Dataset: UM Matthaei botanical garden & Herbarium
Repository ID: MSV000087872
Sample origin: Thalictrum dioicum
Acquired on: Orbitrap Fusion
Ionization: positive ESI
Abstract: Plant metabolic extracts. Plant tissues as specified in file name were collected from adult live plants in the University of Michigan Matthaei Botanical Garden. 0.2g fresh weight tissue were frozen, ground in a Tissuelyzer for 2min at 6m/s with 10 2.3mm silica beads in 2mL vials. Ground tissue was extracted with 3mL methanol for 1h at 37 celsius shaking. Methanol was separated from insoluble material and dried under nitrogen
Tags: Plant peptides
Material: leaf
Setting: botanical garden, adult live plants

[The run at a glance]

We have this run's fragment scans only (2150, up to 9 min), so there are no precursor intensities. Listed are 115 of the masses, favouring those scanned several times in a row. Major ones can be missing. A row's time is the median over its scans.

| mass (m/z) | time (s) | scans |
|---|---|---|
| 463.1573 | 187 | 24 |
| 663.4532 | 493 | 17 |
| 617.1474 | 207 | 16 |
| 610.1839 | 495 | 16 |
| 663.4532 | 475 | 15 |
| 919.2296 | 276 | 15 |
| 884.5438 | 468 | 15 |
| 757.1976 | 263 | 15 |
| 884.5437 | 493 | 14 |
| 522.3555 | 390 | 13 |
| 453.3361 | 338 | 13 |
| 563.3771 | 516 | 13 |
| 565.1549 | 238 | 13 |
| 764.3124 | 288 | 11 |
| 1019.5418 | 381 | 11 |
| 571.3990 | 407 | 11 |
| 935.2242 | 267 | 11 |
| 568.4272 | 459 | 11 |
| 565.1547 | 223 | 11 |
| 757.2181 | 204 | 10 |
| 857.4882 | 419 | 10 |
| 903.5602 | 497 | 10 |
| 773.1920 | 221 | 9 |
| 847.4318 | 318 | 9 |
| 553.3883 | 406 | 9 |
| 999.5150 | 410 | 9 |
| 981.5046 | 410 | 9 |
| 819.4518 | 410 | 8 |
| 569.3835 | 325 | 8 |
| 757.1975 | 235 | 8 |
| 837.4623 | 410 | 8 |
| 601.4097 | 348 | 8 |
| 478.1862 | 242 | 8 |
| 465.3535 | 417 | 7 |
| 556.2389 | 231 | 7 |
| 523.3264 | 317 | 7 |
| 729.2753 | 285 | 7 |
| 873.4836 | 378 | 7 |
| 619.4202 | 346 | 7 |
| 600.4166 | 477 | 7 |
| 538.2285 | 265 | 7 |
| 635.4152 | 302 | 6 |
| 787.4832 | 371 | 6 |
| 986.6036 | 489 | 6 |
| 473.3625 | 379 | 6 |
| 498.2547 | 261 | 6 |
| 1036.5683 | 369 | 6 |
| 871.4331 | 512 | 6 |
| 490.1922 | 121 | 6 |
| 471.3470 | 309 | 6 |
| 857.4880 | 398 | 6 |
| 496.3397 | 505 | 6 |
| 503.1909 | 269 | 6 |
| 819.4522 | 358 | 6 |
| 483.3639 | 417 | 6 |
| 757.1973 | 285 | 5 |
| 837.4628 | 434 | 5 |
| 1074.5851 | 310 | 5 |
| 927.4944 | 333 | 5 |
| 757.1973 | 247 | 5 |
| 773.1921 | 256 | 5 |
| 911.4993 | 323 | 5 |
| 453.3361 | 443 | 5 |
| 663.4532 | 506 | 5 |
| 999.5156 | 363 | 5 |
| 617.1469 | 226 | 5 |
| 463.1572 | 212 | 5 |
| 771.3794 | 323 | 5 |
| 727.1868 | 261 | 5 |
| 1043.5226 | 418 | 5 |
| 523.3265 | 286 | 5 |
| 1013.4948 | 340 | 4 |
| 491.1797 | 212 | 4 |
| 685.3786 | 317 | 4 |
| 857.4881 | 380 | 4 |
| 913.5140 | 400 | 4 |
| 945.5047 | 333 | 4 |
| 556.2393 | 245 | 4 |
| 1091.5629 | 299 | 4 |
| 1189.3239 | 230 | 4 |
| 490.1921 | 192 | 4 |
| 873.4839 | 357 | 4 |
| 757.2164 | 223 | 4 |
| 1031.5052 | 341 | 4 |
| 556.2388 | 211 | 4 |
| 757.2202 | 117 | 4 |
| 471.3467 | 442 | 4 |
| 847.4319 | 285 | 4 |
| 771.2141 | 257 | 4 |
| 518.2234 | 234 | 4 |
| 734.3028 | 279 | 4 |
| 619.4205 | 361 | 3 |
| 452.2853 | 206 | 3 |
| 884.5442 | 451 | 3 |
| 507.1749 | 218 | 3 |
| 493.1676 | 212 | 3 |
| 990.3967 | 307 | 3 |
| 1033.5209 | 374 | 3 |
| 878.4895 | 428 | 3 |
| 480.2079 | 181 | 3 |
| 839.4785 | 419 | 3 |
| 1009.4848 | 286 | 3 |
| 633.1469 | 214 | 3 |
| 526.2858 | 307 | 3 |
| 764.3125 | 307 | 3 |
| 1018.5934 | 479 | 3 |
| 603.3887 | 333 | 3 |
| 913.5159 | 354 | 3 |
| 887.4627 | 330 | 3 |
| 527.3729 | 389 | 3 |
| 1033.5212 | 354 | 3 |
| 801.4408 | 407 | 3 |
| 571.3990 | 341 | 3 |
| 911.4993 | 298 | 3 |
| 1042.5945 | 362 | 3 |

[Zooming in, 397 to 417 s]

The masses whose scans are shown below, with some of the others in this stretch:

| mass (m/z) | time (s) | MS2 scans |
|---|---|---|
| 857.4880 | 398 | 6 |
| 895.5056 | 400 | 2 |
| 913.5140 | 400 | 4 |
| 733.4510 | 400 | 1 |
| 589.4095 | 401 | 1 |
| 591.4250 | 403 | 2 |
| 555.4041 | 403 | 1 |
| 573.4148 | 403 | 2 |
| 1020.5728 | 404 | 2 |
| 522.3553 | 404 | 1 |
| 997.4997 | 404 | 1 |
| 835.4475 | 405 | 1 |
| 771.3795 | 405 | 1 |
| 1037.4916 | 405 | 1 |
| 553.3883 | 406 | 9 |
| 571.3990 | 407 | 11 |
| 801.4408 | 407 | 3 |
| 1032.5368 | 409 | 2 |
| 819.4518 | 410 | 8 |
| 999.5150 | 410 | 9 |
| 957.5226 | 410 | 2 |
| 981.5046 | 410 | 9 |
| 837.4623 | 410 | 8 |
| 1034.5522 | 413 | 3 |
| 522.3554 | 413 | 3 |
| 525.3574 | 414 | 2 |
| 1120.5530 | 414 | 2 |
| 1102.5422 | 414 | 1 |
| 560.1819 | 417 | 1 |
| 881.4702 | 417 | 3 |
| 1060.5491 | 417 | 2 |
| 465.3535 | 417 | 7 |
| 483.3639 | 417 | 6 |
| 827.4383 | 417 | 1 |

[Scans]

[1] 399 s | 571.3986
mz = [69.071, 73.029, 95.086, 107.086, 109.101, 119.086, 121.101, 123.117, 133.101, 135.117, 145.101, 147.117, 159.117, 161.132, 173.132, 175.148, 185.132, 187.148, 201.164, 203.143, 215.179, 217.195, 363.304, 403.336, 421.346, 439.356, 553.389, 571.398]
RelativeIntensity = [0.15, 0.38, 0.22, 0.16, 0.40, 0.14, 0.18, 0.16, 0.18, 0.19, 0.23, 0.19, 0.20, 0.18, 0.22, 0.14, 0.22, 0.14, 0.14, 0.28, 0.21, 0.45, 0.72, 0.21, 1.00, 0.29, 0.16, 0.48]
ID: Composition C35H55O6+; not identified further. (p = 0.99).
Peak formulas, by exact mass:
- m/z 69.071 C5H9+
- m/z 73.029 C3H5O2+
- m/z 95.086 C7H11+
- m/z 107.086 C8H11+
- m/z 109.101 C8H13+
- m/z 119.086 C9H11+
- m/z 123.117 C9H15+
- m/z 185.132 C14H17+
- m/z 203.143 C14H19O+
- m/z 215.179 C16H23+
- m/z 217.195 C16H25+
- m/z 363.304 C27H39+
- m/z 403.336 C30H43+ (C5H12O6 lost)
- m/z 421.346 C30H45O+ (C5H10O5 lost)
- m/z 439.356 C30H47O2+ (C5H8O4 lost)
- m/z 553.389 C35H53O5+ (H2O lost)
- m/z 571.398 C35H55O6+ precursor

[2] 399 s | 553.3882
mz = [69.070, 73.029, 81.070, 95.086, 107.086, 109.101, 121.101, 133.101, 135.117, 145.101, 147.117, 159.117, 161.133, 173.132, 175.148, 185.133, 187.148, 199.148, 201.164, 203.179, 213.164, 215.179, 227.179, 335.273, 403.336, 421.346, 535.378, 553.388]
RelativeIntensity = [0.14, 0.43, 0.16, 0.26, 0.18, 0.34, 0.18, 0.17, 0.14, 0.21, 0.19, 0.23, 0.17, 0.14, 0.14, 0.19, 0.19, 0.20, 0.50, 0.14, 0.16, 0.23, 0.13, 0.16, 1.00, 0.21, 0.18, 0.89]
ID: Composition C35H53O5+; not identified further. (p = 0.99).
Peak formulas, by exact mass:
- m/z 69.070 C5H9+
- m/z 73.029 C3H5O2+
- m/z 81.070 C6H9+
- m/z 95.086 C7H11+
- m/z 107.086 C8H11+
- m/z 109.101 C8H13+
- m/z 185.133 C14H17+
- m/z 199.148 C15H19+
- m/z 203.179 C15H23+
- m/z 213.164 C16H21+
- m/z 215.179 C16H23+
- m/z 227.179 C17H23+
- m/z 335.273 C25H35+
- m/z 403.336 C30H43+ (C5H10O5 lost)
- m/z 421.346 C30H45O+ (C5H8O4 lost)
- m/z 535.378 C35H51O4+ (H2O lost)
- m/z 553.388 C35H53O5+ precursor

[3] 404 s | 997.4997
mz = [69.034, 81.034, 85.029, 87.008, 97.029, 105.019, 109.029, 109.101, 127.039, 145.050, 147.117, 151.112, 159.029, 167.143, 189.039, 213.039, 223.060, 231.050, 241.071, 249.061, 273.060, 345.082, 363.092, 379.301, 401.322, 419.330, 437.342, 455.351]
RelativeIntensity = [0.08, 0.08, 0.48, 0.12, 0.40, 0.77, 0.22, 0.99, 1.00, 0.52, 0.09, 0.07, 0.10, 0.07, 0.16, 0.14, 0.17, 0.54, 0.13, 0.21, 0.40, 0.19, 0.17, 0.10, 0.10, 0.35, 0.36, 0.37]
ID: C50H77O20+; most likely C50H76O20 as [M+H]+. No structure assigned. (p = 0.84).
Peak formulas, by exact mass:
- m/z 69.034 C4H5O+
- m/z 81.034 C5H5O+
- m/z 85.029 C4H5O2+
- m/z 87.008 C3H3O3+
- m/z 97.029 C5H5O2+
- m/z 105.019 C3H5O4+
- m/z 109.029 C6H5O2+
- m/z 109.101 C8H13+
- m/z 151.112 C10H15O+
- m/z 159.029 C6H7O5+
- m/z 167.143 C11H19O+
- m/z 189.039 C7H9O6+
- m/z 213.039 C9H9O6+
- m/z 223.060 C11H11O5+
- m/z 231.050 C9H11O7+
- m/z 241.071 C11H13O6+
- m/z 249.061 C9H13O8+
- m/z 273.060 C11H13O8+
- m/z 345.082 C14H17O10+
- m/z 363.092 C14H19O11+
- m/z 379.301 C27H39O+
- m/z 401.322 C30H41+
- m/z 419.330 C30H43O+
- m/z 437.342 C30H45O2+
- m/z 455.351 C30H47O3+

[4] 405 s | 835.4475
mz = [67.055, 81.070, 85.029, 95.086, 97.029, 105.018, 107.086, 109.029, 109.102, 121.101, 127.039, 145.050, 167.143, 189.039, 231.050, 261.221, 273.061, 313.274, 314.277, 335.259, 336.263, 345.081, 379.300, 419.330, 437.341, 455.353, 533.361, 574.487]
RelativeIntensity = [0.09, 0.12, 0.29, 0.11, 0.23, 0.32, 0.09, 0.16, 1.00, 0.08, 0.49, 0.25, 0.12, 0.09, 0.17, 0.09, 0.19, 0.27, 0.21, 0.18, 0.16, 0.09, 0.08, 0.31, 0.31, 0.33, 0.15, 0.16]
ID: Best ion formula, uncertain: C44H67O15+. This scan alone may not settle the call. (p = 0.81).
Peak formulas, by exact mass:
- m/z 67.055 C5H7+
- m/z 81.070 C6H9+
- m/z 85.029 C4H5O2+
- m/z 95.086 C7H11+
- m/z 97.029 C5H5O2+
- m/z 105.018 C3H5O4+
- m/z 107.086 C8H11+
- m/z 109.029 C6H5O2+
- m/z 109.102 C8H13+
- m/z 167.143 C11H19O+
- m/z 189.039 C7H9O6+
- m/z 231.050 C9H11O7+
- m/z 261.221 C18H29O+
- m/z 273.061 C11H13O8+
- m/z 313.274 C19H37O3+
- m/z 335.259 C21H35O3+
- m/z 345.081 C14H17O10+
- m/z 379.300 C27H39O+
- m/z 419.330 C30H43O+
- m/z 437.341 C30H45O2+
- m/z 455.353 C30H47O3+
- m/z 533.361 C35H49O4+

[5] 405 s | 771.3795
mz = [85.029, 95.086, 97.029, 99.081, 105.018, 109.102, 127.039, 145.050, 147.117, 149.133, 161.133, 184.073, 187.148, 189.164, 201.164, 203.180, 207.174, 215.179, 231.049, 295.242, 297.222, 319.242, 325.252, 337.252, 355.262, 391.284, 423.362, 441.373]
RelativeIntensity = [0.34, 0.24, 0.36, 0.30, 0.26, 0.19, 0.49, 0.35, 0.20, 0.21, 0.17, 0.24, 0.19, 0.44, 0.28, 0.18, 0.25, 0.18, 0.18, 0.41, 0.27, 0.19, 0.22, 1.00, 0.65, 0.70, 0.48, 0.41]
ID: C38H59O16+; most likely C38H58O16 as [M+H]+. No structure assigned. (p = 0.82). Likely class: Steroids and steroid derivatives.
Peak formulas, by exact mass:
- m/z 85.029 C4H5O2+
- m/z 95.086 C7H11+
- m/z 97.029 C5H5O2+
- m/z 99.081 C6H11O+
- m/z 105.018 C3H5O4+
- m/z 109.102 C8H13+
- m/z 149.133 C11H17+
- m/z 189.164 C14H21+
- m/z 203.180 C15H23+
- m/z 207.174 C14H23O+
- m/z 215.179 C16H23+
- m/z 231.049 C9H11O7+
- m/z 295.242 C22H31+
- m/z 297.222 C21H29O+
- m/z 319.242 C24H31+
- m/z 325.252 C23H33O+
- m/z 337.252 C24H33O+
- m/z 355.262 C24H35O2+
- m/z 391.284 C24H39O4+
- m/z 423.362 C30H47O+
- m/z 441.373 C30H49O2+

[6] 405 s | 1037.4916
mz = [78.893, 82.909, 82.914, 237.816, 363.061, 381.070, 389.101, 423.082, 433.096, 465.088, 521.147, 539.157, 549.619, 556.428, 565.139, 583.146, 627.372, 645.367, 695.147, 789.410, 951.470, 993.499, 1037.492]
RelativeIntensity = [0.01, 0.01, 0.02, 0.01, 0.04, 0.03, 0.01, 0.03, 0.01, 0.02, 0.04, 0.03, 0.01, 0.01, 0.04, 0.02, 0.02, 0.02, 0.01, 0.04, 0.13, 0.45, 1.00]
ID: Best ion formula, uncertain: C50H78NaO21+. (p = 0.70).
Peak formulas, by exact mass:
- m/z 645.367 C29H57O15+
- m/z 993.499 C49H78NaO19+ (CO2 lost)
- m/z 1037.492 C50H78NaO21+ precursor

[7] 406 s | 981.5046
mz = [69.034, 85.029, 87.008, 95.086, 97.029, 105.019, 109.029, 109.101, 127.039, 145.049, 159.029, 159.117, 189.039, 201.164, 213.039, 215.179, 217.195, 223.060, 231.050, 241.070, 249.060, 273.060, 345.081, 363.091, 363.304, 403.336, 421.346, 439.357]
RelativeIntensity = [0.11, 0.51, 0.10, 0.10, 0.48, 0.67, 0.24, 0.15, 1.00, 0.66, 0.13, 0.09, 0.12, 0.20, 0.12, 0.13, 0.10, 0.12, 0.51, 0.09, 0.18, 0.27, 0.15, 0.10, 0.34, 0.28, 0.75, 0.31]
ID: Best ion formula, uncertain: C50H77O19+. (p = 0.87).
Peak formulas, by exact mass:
- m/z 69.034 C4H5O+
- m/z 85.029 C4H5O2+
- m/z 87.008 C3H3O3+
- m/z 95.086 C7H11+
- m/z 97.029 C5H5O2+
- m/z 105.019 C3H5O4+
- m/z 109.029 C6H5O2+
- m/z 109.101 C8H13+
- m/z 159.029 C6H7O5+
- m/z 189.039 C7H9O6+
- m/z 213.039 C9H9O6+
- m/z 215.179 C16H23+
- m/z 217.195 C16H25+
- m/z 223.060 C11H11O5+
- m/z 231.050 C9H11O7+
- m/z 241.070 C11H13O6+
- m/z 249.060 C9H13O8+
- m/z 273.060 C11H13O8+
- m/z 345.081 C14H17O10+
- m/z 363.091 C14H19O11+
- m/z 363.304 C27H39+
- m/z 403.336 C30H43+
- m/z 421.346 C30H45O+
- m/z 439.357 C30H47O2+

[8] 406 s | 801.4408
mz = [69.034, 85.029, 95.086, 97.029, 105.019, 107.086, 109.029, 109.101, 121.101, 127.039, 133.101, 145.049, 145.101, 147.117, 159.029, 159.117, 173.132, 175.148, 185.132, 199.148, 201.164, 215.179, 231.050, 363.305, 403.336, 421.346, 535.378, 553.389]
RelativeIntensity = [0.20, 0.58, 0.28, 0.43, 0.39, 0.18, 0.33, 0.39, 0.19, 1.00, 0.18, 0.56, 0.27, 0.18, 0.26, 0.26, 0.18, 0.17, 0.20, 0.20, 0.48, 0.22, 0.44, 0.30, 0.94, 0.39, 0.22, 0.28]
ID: By mass alone: 109.101 C8H13+, 109.029 C6H5O2+, 107.086 C8H11+, 105.019 C3H5O4+, 97.029 C5H5O2+, 95.086 C7H11+, 85.029 C4H5O2+, 69.034 C4H5O+.

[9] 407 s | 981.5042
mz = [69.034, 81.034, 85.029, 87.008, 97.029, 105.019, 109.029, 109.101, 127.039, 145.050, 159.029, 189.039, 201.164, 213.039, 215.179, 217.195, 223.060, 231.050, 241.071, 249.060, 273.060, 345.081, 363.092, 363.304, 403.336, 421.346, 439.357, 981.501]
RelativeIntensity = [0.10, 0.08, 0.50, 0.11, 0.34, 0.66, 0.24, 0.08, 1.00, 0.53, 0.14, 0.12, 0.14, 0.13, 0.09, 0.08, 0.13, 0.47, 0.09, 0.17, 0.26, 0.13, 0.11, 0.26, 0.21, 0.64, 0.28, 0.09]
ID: Best ion formula, uncertain: C50H77O19+. (p = 0.87).
Peak formulas, by exact mass:
- m/z 69.034 C4H5O+
- m/z 81.034 C5H5O+
- m/z 85.029 C4H5O2+
- m/z 87.008 C3H3O3+
- m/z 97.029 C5H5O2+
- m/z 105.019 C3H5O4+
- m/z 109.029 C6H5O2+
- m/z 109.101 C8H13+
- m/z 159.029 C6H7O5+
- m/z 189.039 C7H9O6+
- m/z 213.039 C9H9O6+
- m/z 215.179 C16H23+
- m/z 217.195 C16H25+
- m/z 223.060 C11H11O5+
- m/z 231.050 C9H11O7+
- m/z 241.071 C11H13O6+
- m/z 249.060 C9H13O8+
- m/z 273.060 C11H13O8+
- m/z 345.081 C14H17O10+
- m/z 363.092 C14H19O11+
- m/z 363.304 C27H39+
- m/z 403.336 C30H43+
- m/z 421.346 C30H45O+
- m/z 439.357 C30H47O2+
- m/z 981.501 C50H77O19+ precursor

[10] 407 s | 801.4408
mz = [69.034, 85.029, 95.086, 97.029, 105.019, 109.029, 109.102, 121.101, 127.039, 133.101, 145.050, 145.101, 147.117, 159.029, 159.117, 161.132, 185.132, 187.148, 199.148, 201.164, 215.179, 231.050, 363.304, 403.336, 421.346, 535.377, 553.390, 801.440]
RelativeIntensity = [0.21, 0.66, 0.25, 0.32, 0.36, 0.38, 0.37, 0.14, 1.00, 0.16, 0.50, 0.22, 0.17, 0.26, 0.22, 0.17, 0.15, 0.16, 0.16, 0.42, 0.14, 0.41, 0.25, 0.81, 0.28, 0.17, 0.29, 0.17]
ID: By mass alone: 159.029 C6H7O5+, 109.102 C8H13+, 109.029 C6H5O2+, 105.019 C3H5O4+, 97.029 C5H5O2+, 95.086 C7H11+, 85.029 C4H5O2+, 69.034 C4H5O+.

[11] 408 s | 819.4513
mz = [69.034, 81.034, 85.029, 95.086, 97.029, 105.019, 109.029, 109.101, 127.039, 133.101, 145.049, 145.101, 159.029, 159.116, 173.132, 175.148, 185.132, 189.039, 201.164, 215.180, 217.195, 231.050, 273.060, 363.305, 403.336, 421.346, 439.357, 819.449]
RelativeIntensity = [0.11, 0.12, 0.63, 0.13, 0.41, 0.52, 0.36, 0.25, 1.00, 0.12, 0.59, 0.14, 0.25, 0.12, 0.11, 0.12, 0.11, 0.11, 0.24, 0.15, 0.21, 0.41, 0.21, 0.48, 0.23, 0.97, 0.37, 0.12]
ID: Composition C44H67O14+; not identified further. (p = 0.94).
Peak formulas, by exact mass:
- m/z 69.034 C4H5O+
- m/z 81.034 C5H5O+
- m/z 85.029 C4H5O2+
- m/z 95.086 C7H11+
- m/z 97.029 C5H5O2+
- m/z 105.019 C3H5O4+
- m/z 109.029 C6H5O2+
- m/z 109.101 C8H13+
- m/z 159.029 C6H7O5+
- m/z 185.132 C14H17+
- m/z 189.039 C7H9O6+
- m/z 215.180 C16H23+
- m/z 217.195 C16H25+
- m/z 231.050 C9H11O7+
- m/z 273.060 C11H13O8+
- m/z 363.305 C27H39+
- m/z 403.336 C30H43+
- m/z 421.346 C30H45O+
- m/z 439.357 C30H47O2+
- m/z 819.449 C44H67O14+ precursor

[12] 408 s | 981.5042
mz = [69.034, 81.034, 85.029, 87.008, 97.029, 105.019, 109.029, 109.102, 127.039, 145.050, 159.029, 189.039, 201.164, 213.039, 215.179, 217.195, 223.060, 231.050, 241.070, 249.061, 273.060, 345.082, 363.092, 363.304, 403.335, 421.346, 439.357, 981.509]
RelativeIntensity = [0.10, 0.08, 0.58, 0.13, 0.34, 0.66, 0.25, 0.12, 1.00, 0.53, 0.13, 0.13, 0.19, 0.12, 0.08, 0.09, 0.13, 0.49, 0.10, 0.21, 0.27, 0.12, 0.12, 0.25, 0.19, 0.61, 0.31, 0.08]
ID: Best ion formula, uncertain: C50H77O19+. (p = 0.87).
Peak formulas, by exact mass:
- m/z 69.034 C4H5O+
- m/z 81.034 C5H5O+
- m/z 85.029 C4H5O2+
- m/z 87.008 C3H3O3+
- m/z 97.029 C5H5O2+
- m/z 105.019 C3H5O4+
- m/z 109.029 C6H5O2+
- m/z 109.102 C8H13+
- m/z 159.029 C6H7O5+
- m/z 189.039 C7H9O6+
- m/z 213.039 C9H9O6+
- m/z 215.179 C16H23+
- m/z 217.195 C16H25+
- m/z 223.060 C11H11O5+
- m/z 231.050 C9H11O7+
- m/z 241.070 C11H13O6+
- m/z 249.061 C9H13O8+
- m/z 273.060 C11H13O8+
- m/z 345.082 C14H17O10+
- m/z 363.092 C14H19O11+
- m/z 363.304 C27H39+
- m/z 403.335 C30H43+
- m/z 421.346 C30H45O+
- m/z 439.357 C30H47O2+
- m/z 981.509 C50H77O19+ precursor

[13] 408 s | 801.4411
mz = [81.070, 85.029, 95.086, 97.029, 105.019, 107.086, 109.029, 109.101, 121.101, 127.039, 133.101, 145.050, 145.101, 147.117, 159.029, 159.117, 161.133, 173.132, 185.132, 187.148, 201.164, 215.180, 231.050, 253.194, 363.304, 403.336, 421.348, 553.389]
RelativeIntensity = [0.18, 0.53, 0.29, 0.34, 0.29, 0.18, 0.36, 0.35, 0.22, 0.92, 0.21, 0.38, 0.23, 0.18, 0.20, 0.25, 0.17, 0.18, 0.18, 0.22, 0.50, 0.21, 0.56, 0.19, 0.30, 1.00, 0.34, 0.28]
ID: Best ion formula, uncertain: C44H65O13+. Another ion of the same compound would help confirm this. (p = 0.89).
Peak formulas, by exact mass:
- m/z 81.070 C6H9+
- m/z 85.029 C4H5O2+
- m/z 95.086 C7H11+
- m/z 97.029 C5H5O2+
- m/z 105.019 C3H5O4+
- m/z 107.086 C8H11+
- m/z 109.029 C6H5O2+
- m/z 109.101 C8H13+
- m/z 159.029 C6H7O5+
- m/z 215.180 C16H23+
- m/z 231.050 C9H11O7+
- m/z 253.194 C19H25+
- m/z 363.304 C27H39+
- m/z 403.336 C30H43+
- m/z 421.348 C30H45O+
- m/z 553.389 C35H53O5+

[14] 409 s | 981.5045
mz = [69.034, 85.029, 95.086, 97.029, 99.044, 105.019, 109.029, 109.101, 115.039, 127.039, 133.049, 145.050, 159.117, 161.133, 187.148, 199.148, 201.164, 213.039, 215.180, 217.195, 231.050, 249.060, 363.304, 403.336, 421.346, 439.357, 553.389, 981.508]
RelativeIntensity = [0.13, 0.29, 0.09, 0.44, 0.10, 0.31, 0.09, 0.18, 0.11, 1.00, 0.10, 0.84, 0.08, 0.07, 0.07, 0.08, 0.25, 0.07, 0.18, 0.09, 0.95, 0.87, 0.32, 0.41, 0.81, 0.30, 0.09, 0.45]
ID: Best ion formula, uncertain: C50H77O19+. (p = 0.87).
Peak formulas, by exact mass:
- m/z 69.034 C4H5O+
- m/z 85.029 C4H5O2+
- m/z 95.086 C7H11+
- m/z 97.029 C5H5O2+
- m/z 99.044 C5H7O2+
- m/z 105.019 C3H5O4+
- m/z 109.029 C6H5O2+
- m/z 109.101 C8H13+
- m/z 115.039 C5H7O3+
- m/z 133.049 C5H9O4+
- m/z 199.148 C15H19+
- m/z 213.039 C9H9O6+
- m/z 215.180 C16H23+
- m/z 217.195 C16H25+
- m/z 231.050 C9H11O7+
- m/z 249.060 C9H13O8+
- m/z 363.304 C27H39+
- m/z 403.336 C30H43+
- m/z 421.346 C30H45O+
- m/z 439.357 C30H47O2+
- m/z 553.389 C35H53O5+
- m/z 981.508 C50H77O19+ precursor

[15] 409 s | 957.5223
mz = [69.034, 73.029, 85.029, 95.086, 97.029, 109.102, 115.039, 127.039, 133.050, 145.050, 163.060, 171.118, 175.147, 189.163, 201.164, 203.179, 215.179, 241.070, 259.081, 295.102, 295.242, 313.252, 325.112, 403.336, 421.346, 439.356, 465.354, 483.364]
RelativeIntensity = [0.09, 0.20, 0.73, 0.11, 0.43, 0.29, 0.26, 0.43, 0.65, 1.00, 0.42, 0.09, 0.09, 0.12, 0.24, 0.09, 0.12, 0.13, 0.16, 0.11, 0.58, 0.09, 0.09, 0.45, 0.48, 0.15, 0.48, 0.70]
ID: Best ion formula, uncertain: C48H78NO18+. What was isolated is the M+1 isotope of that ion. (p = 0.68)

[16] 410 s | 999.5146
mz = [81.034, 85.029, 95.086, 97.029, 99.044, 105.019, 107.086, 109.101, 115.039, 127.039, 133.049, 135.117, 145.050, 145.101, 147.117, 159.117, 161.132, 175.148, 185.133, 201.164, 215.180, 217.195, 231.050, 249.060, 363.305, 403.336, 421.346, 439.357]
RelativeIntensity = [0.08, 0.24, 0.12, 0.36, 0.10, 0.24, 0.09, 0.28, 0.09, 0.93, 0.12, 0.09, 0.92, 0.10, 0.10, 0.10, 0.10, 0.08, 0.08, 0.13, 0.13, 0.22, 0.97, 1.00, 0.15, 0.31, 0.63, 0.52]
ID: C50H79O20+; most likely C50H78O20 as [M+H]+. No structure assigned. (p = 0.95).
Peak formulas, by exact mass:
- m/z 81.034 C5H5O+
- m/z 85.029 C4H5O2+
- m/z 95.086 C7H11+
- m/z 97.029 C5H5O2+
- m/z 99.044 C5H7O2+
- m/z 105.019 C3H5O4+
- m/z 107.086 C8H11+
- m/z 109.101 C8H13+
- m/z 115.039 C5H7O3+
- m/z 133.049 C5H9O4+
- m/z 185.133 C14H17+
- m/z 215.180 C16H23+
- m/z 217.195 C16H25+
- m/z 231.050 C9H11O7+
- m/z 249.060 C9H13O8+
- m/z 363.305 C27H39+
- m/z 403.336 C30H43+
- m/z 421.346 C30H45O+
- m/z 439.357 C30H47O2+

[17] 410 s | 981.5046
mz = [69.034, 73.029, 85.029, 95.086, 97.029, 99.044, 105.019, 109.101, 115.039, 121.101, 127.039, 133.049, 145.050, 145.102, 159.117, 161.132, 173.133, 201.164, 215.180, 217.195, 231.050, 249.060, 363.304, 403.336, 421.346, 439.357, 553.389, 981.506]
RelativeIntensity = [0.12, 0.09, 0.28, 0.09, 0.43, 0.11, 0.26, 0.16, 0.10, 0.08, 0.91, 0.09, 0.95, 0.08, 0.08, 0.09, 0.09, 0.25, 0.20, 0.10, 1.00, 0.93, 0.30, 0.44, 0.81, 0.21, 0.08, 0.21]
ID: Appears at about the same time as scan 16, and together they fit one molecule, C50H78O20, as [M+H]+ there and [M+H-H2O]+ here. So this ion is probably C50H77O19+.
Peak formulas, by exact mass:
- m/z 69.034 C4H5O+
- m/z 73.029 C3H5O2+
- m/z 85.029 C4H5O2+
- m/z 95.086 C7H11+
- m/z 97.029 C5H5O2+
- m/z 99.044 C5H7O2+
- m/z 105.019 C3H5O4+
- m/z 109.101 C8H13+
- m/z 115.039 C5H7O3+
- m/z 133.049 C5H9O4+
- m/z 215.180 C16H23+
- m/z 217.195 C16H25+
- m/z 231.050 C9H11O7+
- m/z 249.060 C9H13O8+
- m/z 363.304 C27H39+
- m/z 403.336 C30H43+
- m/z 421.346 C30H45O+
- m/z 439.357 C30H47O2+
- m/z 553.389 C35H53O5+
- m/z 981.506 C50H77O19+ precursor

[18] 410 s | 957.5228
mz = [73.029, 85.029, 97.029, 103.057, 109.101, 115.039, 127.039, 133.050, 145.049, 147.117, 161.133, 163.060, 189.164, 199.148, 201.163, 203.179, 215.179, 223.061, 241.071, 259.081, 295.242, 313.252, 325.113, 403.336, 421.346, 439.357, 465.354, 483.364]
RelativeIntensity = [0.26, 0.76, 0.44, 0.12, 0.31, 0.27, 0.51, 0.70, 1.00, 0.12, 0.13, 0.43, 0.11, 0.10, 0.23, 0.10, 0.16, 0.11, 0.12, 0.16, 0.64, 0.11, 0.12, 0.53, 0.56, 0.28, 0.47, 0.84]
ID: C48H78NO18+; most likely C48H74O18 as [M+NH4]+. No structure assigned. What was isolated is the M+1 isotope of that ion. (p = 0.78)

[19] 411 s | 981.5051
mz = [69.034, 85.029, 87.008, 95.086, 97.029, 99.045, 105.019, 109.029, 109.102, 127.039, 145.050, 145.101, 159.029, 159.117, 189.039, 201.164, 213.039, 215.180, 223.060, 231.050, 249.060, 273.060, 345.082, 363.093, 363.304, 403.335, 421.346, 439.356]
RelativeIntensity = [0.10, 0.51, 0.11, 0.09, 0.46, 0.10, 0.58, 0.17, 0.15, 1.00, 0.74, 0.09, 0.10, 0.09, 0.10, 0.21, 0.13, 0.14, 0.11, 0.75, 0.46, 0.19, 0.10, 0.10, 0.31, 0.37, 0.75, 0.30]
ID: Elutes with scan 16, and together they fit one molecule, C50H78O20, as [M+H]+ there and [M+H-H2O]+ here. That would make the ion C50H77O19+.
Peak formulas, by exact mass:
- m/z 69.034 C4H5O+
- m/z 85.029 C4H5O2+
- m/z 87.008 C3H3O3+
- m/z 95.086 C7H11+
- m/z 97.029 C5H5O2+
- m/z 99.045 C5H7O2+
- m/z 105.019 C3H5O4+
- m/z 109.029 C6H5O2+
- m/z 109.102 C8H13+
- m/z 159.029 C6H7O5+
- m/z 189.039 C7H9O6+
- m/z 213.039 C9H9O6+
- m/z 215.180 C16H23+
- m/z 223.060 C11H11O5+
- m/z 231.050 C9H11O7+
- m/z 249.060 C9H13O8+
- m/z 273.060 C11H13O8+
- m/z 345.082 C14H17O10+
- m/z 363.093 C14H19O11+
- m/z 363.304 C27H39+
- m/z 403.335 C30H43+
- m/z 421.346 C30H45O+
- m/z 439.356 C30H47O2+

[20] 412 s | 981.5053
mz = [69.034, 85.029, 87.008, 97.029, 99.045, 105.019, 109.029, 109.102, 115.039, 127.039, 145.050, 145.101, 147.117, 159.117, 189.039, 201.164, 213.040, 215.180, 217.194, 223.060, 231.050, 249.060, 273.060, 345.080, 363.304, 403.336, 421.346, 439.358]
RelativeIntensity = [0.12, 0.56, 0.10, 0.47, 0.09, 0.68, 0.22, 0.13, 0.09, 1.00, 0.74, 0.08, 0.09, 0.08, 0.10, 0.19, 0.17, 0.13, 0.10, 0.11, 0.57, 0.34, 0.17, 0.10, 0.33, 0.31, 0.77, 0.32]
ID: Comes out with scan 16, and the two masses fit one molecule, C50H78O20, as [M+H]+ there and [M+H-H2O]+ here. So this ion is probably C50H77O19+.
Peak formulas, by exact mass:
- m/z 69.034 C4H5O+
- m/z 85.029 C4H5O2+
- m/z 87.008 C3H3O3+
- m/z 97.029 C5H5O2+
- m/z 99.045 C5H7O2+
- m/z 105.019 C3H5O4+
- m/z 109.029 C6H5O2+
- m/z 109.102 C8H13+
- m/z 115.039 C5H7O3+
- m/z 189.039 C7H9O6+
- m/z 213.040 C9H9O6+
- m/z 215.180 C16H23+
- m/z 217.194 C16H25+
- m/z 223.060 C11H11O5+
- m/z 231.050 C9H11O7+
- m/z 249.060 C9H13O8+
- m/z 273.060 C11H13O8+
- m/z 345.080 C14H17O10+
- m/z 363.304 C27H39+
- m/z 403.336 C30H43+
- m/z 421.346 C30H45O+
- m/z 439.358 C30H47O2+

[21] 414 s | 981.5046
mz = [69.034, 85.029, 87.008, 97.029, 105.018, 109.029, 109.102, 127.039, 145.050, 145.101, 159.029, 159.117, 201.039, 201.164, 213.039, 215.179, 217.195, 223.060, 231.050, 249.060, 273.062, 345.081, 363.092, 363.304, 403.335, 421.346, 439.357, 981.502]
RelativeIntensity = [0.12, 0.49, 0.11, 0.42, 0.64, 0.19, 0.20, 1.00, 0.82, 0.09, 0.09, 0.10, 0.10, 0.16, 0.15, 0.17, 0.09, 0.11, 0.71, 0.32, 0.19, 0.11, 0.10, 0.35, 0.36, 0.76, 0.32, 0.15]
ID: Appears at about the same time as scan 16, and the two masses fit one molecule, C50H78O20, as [M+H]+ there and [M+H-H2O]+ here. So this ion is probably C50H77O19+.
Peak formulas, by exact mass:
- m/z 69.034 C4H5O+
- m/z 85.029 C4H5O2+
- m/z 87.008 C3H3O3+
- m/z 97.029 C5H5O2+
- m/z 105.018 C3H5O4+
- m/z 109.029 C6H5O2+
- m/z 109.102 C8H13+
- m/z 159.029 C6H7O5+
- m/z 201.039 C8H9O6+
- m/z 213.039 C9H9O6+
- m/z 215.179 C16H23+
- m/z 217.195 C16H25+
- m/z 223.060 C11H11O5+
- m/z 231.050 C9H11O7+
- m/z 249.060 C9H13O8+
- m/z 273.062 C11H13O8+
- m/z 345.081 C14H17O10+
- m/z 363.092 C14H19O11+
- m/z 363.304 C27H39+
- m/z 403.335 C30H43+
- m/z 421.346 C30H45O+
- m/z 439.357 C30H47O2+
- m/z 981.502 C50H77O19+ precursor

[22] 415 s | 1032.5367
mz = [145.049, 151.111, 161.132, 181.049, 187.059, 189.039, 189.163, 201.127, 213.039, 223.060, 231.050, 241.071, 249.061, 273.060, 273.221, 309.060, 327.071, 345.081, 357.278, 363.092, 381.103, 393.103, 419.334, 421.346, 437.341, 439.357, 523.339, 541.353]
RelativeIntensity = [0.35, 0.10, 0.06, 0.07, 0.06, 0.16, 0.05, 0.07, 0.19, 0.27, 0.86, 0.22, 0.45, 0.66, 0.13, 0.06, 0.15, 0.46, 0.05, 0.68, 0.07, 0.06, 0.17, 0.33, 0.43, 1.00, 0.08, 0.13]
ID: C50H82NO21+; most likely C50H78O21 as [M+NH4]+. No structure assigned. (p = 0.98).
Peak formulas, by exact mass:
- m/z 151.111 C10H15O+
- m/z 181.049 C9H9O4+
- m/z 187.059 C8H11O5+
- m/z 189.039 C7H9O6+
- m/z 189.163 C14H21+
- m/z 201.127 C14H17O+
- m/z 213.039 C9H9O6+
- m/z 223.060 C11H11O5+
- m/z 231.050 C9H11O7+
- m/z 241.071 C11H13O6+
- m/z 249.061 C9H13O8+
- m/z 273.060 C11H13O8+
- m/z 273.221 C19H29O+
- m/z 309.060 C14H13O8+
- m/z 327.071 C14H15O9+
- m/z 345.081 C14H17O10+
- m/z 357.278 C24H37O2+
- m/z 363.092 C14H19O11+
- m/z 381.103 C14H21O12+
- m/z 393.103 C15H21O12+
- m/z 421.346 C30H45O+
- m/z 437.341 C30H45O2+
- m/z 439.357 C30H47O2+

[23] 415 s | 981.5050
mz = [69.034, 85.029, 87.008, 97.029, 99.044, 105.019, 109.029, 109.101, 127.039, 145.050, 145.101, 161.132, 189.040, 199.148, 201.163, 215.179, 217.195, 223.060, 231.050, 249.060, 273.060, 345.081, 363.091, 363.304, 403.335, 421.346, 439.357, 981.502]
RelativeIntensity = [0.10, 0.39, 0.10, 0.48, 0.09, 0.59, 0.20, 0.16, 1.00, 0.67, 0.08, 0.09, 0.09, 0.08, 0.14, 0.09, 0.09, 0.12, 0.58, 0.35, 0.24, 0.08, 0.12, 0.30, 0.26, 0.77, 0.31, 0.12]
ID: Comes out with scan 16, and the two masses fit one molecule, C50H78O20, as [M+H]+ there and [M+H-H2O]+ here. So this ion is probably C50H77O19+.
Peak formulas, by exact mass:
- m/z 69.034 C4H5O+
- m/z 85.029 C4H5O2+
- m/z 87.008 C3H3O3+
- m/z 97.029 C5H5O2+
- m/z 99.044 C5H7O2+
- m/z 105.019 C3H5O4+
- m/z 109.029 C6H5O2+
- m/z 109.101 C8H13+
- m/z 189.040 C7H9O6+
- m/z 199.148 C15H19+
- m/z 215.179 C16H23+
- m/z 217.195 C16H25+
- m/z 223.060 C11H11O5+
- m/z 231.050 C9H11O7+
- m/z 249.060 C9H13O8+
- m/z 273.060 C11H13O8+
- m/z 345.081 C14H17O10+
- m/z 363.304 C27H39+
- m/z 403.335 C30H43+
- m/z 421.346 C30H45O+
- m/z 439.357 C30H47O2+
- m/z 981.502 C50H77O19+ precursor

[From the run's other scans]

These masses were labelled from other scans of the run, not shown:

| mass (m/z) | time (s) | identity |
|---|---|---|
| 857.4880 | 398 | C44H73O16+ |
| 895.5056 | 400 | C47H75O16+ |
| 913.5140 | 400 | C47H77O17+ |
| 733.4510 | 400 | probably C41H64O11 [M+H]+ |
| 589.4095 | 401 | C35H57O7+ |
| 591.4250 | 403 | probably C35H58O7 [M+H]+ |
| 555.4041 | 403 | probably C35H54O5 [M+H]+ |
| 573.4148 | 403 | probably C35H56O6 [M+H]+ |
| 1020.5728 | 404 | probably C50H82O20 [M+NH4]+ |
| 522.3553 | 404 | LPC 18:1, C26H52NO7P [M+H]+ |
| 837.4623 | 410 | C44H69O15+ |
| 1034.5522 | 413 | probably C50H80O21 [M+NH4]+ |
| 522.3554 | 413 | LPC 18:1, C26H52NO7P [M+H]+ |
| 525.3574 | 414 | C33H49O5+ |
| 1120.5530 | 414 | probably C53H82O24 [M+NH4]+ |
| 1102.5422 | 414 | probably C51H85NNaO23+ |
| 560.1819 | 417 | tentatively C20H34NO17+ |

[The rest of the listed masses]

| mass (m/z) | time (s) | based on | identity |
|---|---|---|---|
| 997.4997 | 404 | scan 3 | probably C50H76O20 [M+H]+ |
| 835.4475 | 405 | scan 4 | tentatively C44H67O15+ |
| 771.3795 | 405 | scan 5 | probably C38H58O16 [M+H]+ |
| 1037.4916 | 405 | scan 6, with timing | probably [M+Na]+ of the molecule that gives 1032.5368 (C50H78O21) |
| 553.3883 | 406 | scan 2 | C35H53O5+ |
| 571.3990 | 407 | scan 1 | C35H55O6+ |
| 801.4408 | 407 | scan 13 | tentatively C44H65O13+ |
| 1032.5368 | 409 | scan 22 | probably C50H78O21 [M+NH4]+ |
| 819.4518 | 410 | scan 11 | C44H67O14+ |
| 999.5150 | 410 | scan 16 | probably C50H78O20 [M+H]+ |
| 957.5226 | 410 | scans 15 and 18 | perhaps an isotope peak of C48H78NO18+ |
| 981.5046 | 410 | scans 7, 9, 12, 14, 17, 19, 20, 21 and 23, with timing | probably [M+H-H2O]+ of the molecule that gives 999.5150 (C50H78O20) |
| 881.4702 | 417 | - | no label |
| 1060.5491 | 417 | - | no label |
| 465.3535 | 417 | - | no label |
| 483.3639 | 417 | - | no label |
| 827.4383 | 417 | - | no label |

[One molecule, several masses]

- At 409 s, 2 masses probably come from one molecule, C50H78O21: 1032.5368 [M+NH4]+ and 1037.4916 [M+Na]+.
- At 410 s, 2 masses probably come from one molecule, C50H78O20: 999.5150 [M+H]+ and 981.5046 [M+H-H2O]+.